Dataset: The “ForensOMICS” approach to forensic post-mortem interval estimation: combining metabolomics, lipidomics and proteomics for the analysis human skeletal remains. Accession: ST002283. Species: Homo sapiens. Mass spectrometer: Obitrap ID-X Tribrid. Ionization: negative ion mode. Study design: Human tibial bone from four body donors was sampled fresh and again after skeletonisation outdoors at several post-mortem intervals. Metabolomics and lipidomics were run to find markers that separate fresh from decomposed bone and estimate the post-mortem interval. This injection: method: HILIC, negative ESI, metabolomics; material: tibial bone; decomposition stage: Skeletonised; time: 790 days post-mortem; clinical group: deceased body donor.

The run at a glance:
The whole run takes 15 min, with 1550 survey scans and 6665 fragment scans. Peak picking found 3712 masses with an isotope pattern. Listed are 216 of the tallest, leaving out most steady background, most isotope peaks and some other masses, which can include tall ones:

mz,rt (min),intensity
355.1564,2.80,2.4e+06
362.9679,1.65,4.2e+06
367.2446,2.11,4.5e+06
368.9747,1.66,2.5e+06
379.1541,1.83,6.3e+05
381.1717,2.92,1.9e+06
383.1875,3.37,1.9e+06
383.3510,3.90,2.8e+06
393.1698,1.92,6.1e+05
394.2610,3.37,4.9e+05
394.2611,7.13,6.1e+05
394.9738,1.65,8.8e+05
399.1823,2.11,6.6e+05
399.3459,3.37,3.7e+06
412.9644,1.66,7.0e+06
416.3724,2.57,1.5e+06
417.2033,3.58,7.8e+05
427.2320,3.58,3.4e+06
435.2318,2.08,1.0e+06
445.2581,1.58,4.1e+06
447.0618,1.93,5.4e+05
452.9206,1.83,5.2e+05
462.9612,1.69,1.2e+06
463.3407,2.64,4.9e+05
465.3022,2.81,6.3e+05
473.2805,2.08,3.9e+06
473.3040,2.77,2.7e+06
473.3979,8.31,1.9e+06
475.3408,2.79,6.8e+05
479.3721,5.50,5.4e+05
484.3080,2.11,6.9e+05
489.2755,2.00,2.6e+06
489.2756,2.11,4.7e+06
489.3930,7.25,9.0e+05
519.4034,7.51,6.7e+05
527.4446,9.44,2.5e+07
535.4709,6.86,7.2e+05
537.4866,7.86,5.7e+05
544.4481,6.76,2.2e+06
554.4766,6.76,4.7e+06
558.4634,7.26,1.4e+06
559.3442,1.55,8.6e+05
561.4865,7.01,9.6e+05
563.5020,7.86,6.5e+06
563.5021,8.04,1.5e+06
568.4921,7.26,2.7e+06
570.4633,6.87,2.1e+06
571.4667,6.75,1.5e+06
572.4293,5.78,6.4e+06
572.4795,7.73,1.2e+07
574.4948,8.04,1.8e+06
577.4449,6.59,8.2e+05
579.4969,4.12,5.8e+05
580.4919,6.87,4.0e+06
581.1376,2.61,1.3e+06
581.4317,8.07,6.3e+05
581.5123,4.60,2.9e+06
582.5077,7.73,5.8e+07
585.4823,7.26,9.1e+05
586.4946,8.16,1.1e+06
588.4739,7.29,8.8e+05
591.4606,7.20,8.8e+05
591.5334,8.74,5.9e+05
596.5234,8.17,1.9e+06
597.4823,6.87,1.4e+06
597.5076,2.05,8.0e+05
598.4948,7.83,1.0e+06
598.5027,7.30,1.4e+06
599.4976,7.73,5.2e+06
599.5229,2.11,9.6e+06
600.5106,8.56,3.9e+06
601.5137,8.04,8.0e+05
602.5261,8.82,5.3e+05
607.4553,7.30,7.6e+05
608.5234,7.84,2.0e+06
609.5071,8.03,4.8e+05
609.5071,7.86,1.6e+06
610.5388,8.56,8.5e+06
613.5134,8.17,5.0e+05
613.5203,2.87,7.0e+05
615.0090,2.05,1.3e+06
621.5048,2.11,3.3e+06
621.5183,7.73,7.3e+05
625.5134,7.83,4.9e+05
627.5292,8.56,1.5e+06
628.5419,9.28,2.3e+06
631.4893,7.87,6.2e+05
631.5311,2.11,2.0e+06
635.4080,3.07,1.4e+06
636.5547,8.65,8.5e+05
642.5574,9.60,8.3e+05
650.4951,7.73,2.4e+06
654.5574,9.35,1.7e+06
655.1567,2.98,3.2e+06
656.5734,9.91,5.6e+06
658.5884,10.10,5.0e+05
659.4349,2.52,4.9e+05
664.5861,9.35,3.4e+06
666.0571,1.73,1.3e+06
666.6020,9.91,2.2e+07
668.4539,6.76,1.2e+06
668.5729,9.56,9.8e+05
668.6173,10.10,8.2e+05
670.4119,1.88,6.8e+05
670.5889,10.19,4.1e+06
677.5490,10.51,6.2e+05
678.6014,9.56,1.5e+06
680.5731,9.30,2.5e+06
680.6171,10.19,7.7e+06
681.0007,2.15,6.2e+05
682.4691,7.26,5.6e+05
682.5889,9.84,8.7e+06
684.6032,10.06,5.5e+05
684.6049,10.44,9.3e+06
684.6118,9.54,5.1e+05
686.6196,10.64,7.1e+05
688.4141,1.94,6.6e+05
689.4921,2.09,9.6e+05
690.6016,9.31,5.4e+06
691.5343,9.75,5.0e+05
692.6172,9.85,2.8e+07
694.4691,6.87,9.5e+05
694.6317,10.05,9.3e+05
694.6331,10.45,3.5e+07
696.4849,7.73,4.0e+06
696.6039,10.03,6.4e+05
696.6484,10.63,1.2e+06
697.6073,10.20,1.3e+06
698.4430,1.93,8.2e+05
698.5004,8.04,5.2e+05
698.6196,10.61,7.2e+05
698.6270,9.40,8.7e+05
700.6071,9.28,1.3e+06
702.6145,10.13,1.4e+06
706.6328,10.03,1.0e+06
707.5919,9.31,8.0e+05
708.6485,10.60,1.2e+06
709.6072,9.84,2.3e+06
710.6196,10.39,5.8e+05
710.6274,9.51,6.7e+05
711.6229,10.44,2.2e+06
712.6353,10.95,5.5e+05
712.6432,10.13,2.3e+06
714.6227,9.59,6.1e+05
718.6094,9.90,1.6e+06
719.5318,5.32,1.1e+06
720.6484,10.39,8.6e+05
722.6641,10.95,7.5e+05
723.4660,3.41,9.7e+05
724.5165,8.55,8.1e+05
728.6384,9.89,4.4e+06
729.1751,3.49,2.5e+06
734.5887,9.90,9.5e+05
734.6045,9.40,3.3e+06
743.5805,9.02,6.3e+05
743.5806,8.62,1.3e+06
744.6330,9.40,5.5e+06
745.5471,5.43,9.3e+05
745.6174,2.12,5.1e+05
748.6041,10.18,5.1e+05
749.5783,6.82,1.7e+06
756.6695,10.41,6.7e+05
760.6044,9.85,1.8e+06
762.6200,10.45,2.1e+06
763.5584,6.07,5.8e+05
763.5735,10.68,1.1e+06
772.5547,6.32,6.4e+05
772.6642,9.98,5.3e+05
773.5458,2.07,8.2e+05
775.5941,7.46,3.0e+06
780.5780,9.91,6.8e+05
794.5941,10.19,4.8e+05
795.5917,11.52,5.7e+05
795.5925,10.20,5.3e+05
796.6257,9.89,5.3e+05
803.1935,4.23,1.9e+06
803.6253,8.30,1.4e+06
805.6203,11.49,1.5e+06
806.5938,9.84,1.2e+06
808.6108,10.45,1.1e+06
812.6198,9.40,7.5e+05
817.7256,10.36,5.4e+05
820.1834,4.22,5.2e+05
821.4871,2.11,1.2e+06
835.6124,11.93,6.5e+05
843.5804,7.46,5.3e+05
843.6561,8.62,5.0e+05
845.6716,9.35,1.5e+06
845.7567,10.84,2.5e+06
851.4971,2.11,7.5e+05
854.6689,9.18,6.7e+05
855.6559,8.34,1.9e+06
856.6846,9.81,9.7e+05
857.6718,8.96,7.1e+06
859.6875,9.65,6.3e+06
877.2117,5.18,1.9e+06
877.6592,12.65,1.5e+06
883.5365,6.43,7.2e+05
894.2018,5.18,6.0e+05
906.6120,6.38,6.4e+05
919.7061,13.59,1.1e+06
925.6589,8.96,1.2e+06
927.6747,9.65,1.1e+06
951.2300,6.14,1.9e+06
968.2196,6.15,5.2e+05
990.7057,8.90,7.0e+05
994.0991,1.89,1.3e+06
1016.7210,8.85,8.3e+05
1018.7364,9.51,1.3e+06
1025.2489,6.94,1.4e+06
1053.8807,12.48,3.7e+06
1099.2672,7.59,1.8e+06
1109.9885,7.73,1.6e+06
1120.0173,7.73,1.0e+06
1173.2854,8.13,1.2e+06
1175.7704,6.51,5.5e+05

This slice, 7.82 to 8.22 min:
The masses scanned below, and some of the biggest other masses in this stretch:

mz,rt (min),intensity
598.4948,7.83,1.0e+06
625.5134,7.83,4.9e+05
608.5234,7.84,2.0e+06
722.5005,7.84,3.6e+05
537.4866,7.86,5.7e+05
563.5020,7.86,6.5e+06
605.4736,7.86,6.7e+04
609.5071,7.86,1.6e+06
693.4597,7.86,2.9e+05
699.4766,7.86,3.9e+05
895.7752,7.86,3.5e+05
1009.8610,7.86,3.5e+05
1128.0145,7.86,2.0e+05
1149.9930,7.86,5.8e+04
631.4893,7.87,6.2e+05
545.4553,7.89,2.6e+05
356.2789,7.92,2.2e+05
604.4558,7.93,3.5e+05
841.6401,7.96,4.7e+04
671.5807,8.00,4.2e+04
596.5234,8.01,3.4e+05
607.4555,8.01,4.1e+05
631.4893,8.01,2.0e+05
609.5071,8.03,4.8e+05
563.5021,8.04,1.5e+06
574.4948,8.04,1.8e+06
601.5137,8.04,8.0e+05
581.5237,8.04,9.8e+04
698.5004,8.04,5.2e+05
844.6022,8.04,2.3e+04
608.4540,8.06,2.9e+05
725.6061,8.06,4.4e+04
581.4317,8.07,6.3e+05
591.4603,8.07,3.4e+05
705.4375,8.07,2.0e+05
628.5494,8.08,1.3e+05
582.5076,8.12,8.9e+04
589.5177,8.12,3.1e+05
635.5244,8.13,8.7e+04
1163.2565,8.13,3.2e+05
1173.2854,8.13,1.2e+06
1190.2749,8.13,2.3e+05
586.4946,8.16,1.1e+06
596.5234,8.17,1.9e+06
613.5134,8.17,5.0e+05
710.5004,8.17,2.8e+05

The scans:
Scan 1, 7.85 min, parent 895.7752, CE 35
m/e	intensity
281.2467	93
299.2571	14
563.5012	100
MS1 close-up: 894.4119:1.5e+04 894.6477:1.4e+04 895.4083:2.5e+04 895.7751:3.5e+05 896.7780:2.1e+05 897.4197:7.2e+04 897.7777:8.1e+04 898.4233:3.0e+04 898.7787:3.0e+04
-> Best ion formula, uncertain: C58H103O6-.
Peaks:
- m/z 563.5012 C36H67O4-
- m/z 299.2571 C18H35O3-
- m/z 281.2467 C18H33O2-

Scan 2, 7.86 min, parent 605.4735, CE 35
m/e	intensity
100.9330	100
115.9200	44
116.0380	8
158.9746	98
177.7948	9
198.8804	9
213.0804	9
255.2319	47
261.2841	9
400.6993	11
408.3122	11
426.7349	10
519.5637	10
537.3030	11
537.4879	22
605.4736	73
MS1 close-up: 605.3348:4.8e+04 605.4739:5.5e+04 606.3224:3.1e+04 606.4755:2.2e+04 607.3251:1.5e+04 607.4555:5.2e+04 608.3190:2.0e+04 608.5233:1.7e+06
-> Best ion formula, uncertain: C35H66NaO6-. Another ion of the same compound would help confirm this. Some main peaks are unassigned, so the spectrum may be mixed.

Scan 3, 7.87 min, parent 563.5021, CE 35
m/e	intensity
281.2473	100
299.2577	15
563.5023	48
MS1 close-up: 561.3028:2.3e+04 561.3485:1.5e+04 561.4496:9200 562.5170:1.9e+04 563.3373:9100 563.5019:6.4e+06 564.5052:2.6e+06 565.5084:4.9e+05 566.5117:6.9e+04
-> The ion is C36H67O4-. Estimated probability 0.96. Class: Fatty Acyls.
Peaks:
- m/z 563.5023 precursor
- m/z 299.2577 C18H35O3-
- m/z 281.2473 C18H33O2-

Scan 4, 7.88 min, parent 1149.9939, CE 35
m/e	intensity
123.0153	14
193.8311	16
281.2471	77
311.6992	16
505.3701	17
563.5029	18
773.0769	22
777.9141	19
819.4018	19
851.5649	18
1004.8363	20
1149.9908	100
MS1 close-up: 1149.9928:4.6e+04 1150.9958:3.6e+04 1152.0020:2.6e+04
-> Elutes with scan 3, and together they fit one molecule, C36H68O4, as [M-H]- there and [2M+Na-2H]- here. That would make the ion C72H134NaO8-.

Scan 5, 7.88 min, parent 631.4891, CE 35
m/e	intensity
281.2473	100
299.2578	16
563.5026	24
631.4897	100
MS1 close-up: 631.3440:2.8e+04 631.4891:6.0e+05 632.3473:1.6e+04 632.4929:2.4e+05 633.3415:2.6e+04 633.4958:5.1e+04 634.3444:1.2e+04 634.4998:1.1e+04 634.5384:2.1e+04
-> Elutes with scan 3, and together they fit one molecule, C36H68O4, as [M-H]- there and [M-H+HCOONa]- here. The ion is then C37H68NaO6-.
Peaks:
- m/z 631.4897 precursor
- m/z 299.2578 C18H35O3-

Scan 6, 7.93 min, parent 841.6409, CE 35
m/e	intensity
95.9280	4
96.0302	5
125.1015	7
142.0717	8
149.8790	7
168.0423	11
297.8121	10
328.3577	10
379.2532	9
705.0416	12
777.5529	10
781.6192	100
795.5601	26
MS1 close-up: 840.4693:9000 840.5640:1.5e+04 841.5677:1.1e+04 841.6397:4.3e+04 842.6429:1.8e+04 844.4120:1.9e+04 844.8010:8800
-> The ion is C47H90N2O8P-. Estimated probability 0.99.
Peaks:
- m/z 781.6192 C45H86N2O6P- (loss of C2H4O2)
- m/z 328.3577 C21H46NO-
- m/z 168.0423 C4H11NO4P-
- m/z 96.0302 CH6NO4-

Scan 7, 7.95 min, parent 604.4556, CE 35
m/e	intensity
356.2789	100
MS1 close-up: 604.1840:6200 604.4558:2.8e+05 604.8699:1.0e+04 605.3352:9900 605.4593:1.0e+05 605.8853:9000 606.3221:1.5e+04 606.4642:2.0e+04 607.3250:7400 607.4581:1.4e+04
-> Candidate ion formulas, none certain: C36H62NO6-, score 0.71. Top candidate: [M-H]- of C36H63NO6. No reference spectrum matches.

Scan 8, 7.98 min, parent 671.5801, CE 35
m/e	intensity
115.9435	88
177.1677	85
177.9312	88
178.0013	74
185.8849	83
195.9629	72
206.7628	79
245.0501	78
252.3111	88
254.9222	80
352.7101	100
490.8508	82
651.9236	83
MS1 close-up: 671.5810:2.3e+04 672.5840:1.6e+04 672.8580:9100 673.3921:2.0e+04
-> Likely inorganic or metal-containing ion. Estimated probability 0.65.

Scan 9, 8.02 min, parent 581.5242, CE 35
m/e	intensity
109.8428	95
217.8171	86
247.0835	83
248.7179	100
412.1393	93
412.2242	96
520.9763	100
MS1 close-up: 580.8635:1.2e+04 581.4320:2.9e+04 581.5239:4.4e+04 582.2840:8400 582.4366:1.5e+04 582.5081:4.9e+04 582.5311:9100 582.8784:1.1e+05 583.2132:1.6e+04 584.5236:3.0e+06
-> Best ion formula, uncertain: C35H69N2O4-. This scan alone may not settle the call. Some main peaks are unassigned, so the spectrum may be mixed.

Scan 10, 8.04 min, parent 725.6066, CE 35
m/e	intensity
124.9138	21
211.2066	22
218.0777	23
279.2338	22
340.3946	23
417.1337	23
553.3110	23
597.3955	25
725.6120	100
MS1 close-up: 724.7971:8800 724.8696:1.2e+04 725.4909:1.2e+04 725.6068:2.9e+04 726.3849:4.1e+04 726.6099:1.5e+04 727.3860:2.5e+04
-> Best ion formula, uncertain: C47H81O5-. This scan alone may not settle the call.

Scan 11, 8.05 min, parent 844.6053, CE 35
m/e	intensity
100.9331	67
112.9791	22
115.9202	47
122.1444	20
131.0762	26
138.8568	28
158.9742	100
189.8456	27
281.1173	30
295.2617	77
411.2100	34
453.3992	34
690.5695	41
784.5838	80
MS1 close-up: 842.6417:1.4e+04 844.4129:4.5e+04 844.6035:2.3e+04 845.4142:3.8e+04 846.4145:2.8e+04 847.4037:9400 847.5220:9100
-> Best ion formula, uncertain: C46H87NO10P-. The spectrum may be mixed.

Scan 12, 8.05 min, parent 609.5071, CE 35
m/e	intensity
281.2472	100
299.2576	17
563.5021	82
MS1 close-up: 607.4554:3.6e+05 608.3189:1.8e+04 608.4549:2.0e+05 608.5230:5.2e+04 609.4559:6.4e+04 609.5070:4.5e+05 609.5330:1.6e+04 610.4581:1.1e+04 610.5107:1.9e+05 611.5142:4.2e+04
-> The ion is C37H69O6-. Estimated probability 0.95. Class: Fatty Acyls.
Peaks:
- m/z 563.5021 C36H67O4- (loss of CH2O2)
- m/z 299.2576 C18H35O3-
- m/z 281.2472 C18H33O2-

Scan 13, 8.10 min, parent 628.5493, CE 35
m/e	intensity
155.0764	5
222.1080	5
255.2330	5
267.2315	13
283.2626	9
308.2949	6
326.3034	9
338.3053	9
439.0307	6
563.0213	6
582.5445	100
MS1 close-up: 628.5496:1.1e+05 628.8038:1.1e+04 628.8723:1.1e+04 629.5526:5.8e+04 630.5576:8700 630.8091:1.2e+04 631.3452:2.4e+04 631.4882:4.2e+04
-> The ion is C37H74NO6-. Estimated probability 1.00. Class: Sphingolipids.
Peaks:
- m/z 582.5445 C36H72NO4- (loss of CH2O2)
- m/z 338.3053 C21H40NO2-
- m/z 326.3034 C20H40NO2-
- m/z 308.2949 C20H38NO-
- m/z 283.2626 C18H35O2-
- m/z 267.2315 C17H31O2-
- m/z 255.2330 C16H31O2-

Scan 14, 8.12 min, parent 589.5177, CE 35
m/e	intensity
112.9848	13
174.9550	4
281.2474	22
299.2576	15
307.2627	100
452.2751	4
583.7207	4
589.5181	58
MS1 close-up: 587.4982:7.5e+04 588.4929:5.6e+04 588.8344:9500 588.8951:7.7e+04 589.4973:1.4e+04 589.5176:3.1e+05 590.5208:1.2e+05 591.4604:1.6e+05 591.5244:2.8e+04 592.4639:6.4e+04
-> The ion is C38H69O4-. Estimated probability 0.99. Class: Fatty Acyls.
Peaks:
- m/z 589.5181 precursor
- m/z 307.2627 C20H35O2-
- m/z 299.2576 C18H35O3-
- m/z 281.2474 C18H33O2-

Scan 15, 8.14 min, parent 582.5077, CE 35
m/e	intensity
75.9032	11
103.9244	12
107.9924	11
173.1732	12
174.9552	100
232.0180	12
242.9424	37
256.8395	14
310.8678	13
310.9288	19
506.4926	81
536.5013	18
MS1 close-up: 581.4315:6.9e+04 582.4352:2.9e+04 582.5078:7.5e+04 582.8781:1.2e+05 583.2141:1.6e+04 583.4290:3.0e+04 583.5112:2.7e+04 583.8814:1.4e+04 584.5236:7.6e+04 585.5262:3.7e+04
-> The ion is C35H68NO5-. Some main peaks are unassigned, so the spectrum may be mixed. The spectrum may be mixed.

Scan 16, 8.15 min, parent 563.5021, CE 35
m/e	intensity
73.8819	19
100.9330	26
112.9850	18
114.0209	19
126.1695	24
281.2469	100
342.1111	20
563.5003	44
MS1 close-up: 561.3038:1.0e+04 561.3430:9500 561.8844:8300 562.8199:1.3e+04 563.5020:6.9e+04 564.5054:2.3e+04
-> Appears at about the same time as scan 12, and the two masses fit one molecule, C36H68O4, as [M+HCOO]- there and [M-H]- here. The ion is then C36H67O4-.

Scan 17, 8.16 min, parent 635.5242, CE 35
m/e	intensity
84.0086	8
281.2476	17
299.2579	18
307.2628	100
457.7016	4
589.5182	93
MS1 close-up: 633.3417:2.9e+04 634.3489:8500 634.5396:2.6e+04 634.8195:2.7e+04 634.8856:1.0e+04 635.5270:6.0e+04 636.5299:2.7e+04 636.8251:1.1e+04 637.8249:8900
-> The ion is C39H71O6-. Estimated probability 0.90. Class: Fatty Acyls. Another ion of the same compound would help confirm this.
Peaks:
- m/z 589.5182 C38H69O4- (loss of CH2O2)
- m/z 307.2628 C20H35O2-
- m/z 299.2579 C18H35O3-
- m/z 281.2476 C18H33O2-

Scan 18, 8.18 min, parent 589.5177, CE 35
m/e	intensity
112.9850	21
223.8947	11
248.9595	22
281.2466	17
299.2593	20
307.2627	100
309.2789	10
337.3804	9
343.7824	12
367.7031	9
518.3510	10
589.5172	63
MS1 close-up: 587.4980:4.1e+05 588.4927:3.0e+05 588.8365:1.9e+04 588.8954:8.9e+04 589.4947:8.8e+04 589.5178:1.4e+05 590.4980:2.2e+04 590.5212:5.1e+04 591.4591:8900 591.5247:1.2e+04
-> [M-H]- of C38H70O4; a weak lead is 6-[(11Z,14Z)-icosa-11,14-dienoyl]oxyoctadecanoic acid, CCCCCC=CCC=CCCCCCCCCCC(=O)OC(CCCCCCCCCCCC)CCCCC(=O)O or something close to it. Estimated probability 0.53. Class: Fatty Acyls. The spectrum may be mixed.
Peaks:
- m/z 589.5172 precursor
- m/z 337.3804 C24H49-
- m/z 309.2789 C20H37O2-
- m/z 307.2627 C20H35O2-
- m/z 299.2593 C18H35O3-
- m/z 281.2466 C18H33O2-

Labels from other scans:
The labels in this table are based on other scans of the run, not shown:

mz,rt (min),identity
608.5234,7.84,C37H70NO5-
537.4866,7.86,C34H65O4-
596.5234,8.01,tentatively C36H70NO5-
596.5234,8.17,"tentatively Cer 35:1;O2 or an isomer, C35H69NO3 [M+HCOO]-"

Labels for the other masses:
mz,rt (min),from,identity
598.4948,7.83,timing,probably [M+Cl]- of the molecule that gives 608.5234 (C36H69NO3)
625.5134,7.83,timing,probably [M+NO3]- of the molecule that gives 608.5234 (C36H69NO3)
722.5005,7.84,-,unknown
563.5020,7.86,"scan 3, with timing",probably [M-H]- of the molecule that gives 631.4893 (C36H68O4)
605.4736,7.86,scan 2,tentatively C35H66NaO6- (the spectrum may be mixed)
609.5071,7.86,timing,probably [M+HCOO]- of the molecule that gives 631.4893 (C36H68O4)
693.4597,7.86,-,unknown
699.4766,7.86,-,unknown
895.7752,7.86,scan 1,tentatively C58H103O6-
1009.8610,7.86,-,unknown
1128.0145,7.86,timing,probably [2M-H]- of the molecule that gives 631.4893 (C36H68O4)
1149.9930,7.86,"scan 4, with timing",probably [2M+Na-2H]- of the molecule that gives 631.4893 (C36H68O4)
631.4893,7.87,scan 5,probably C36H68O4 [M-H+HCOONa]-
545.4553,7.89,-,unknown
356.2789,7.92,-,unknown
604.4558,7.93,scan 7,unknown
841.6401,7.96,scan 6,C47H90N2O8P-
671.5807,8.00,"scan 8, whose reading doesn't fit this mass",unknown
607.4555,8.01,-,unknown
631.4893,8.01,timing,probably [M-H+HCOONa]- of the molecule that gives 563.5021 (tentatively C36H68O4)
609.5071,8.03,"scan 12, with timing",probably [M+HCOO]- of the molecule that gives 563.5021 (tentatively C36H68O4)
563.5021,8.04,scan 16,"tentatively C36H67O4-, which with 609.5071 and 631.4893 fits [M-H]- of C36H68O4"
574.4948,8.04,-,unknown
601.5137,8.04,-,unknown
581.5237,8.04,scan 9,tentatively C35H69N2O4- (the spectrum may be mixed)
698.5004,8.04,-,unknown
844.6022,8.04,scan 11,tentatively C46H87NO10P- (the spectrum may be mixed)
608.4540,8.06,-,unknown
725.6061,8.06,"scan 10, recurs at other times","tentatively C47H81O5- (perhaps background, or a peak's tail)"
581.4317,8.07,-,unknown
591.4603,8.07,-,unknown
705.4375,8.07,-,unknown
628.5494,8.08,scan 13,C37H74NO6-
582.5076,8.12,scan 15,probably C35H68NO5- (the spectrum may be mixed)
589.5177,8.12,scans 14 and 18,"tentatively 6-[(11Z,14Z)-icosa-11,14-dienoyl]oxyoctadecanoic acid or an isomer, C38H70O4 [M-H]- (the spectrum may be mixed)"
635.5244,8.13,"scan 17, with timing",probably [M+HCOO]- of the molecule that gives 589.5177 (C38H70O4)
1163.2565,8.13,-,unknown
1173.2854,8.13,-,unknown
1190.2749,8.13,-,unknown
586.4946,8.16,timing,probably [M+Cl]- of the molecule that gives 596.5234 (tentatively Cer 35:1;O2 or an isomer)
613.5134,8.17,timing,probably [M+NO3]- of the molecule that gives 596.5234 (tentatively Cer 35:1;O2 or an isomer)
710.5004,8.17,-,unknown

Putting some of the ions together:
- At 7.84 min, 3 masses probably come from one molecule, C36H69NO3: 608.5234 [M+HCOO]-, 598.4948 [M+Cl]- and 625.5134 [M+NO3]-.
- At 7.87 min, 5 masses probably come from one molecule, C36H68O4: 631.4893 [M-H+HCOONa]-, 563.5020 [M-H]-, 609.5071 [M+HCOO]-, 1128.0145 [2M-H]- and 1149.9930 [2M+Na-2H]-.
- At 8.04 min, 3 masses probably come from one molecule, C36H68O4: 563.5021 [M-H]-, 609.5071 [M+HCOO]- and 631.4893 [M-H+HCOONa]-.
- At 8.12 min, 2 masses probably come from one molecule, tentatively 6-[(11Z,14Z)-icosa-11,14-dienoyl]oxyoctadecanoic acid or an isomer (C38H70O4): 589.5177 [M-H]- and 635.5244 [M+HCOO]-.
- At 8.17 min, 3 masses probably come from one molecule, tentatively Cer 35:1;O2 or an isomer (C35H69NO3): 596.5234 [M+HCOO]-, 586.4946 [M+Cl]- and 613.5134 [M+NO3]-.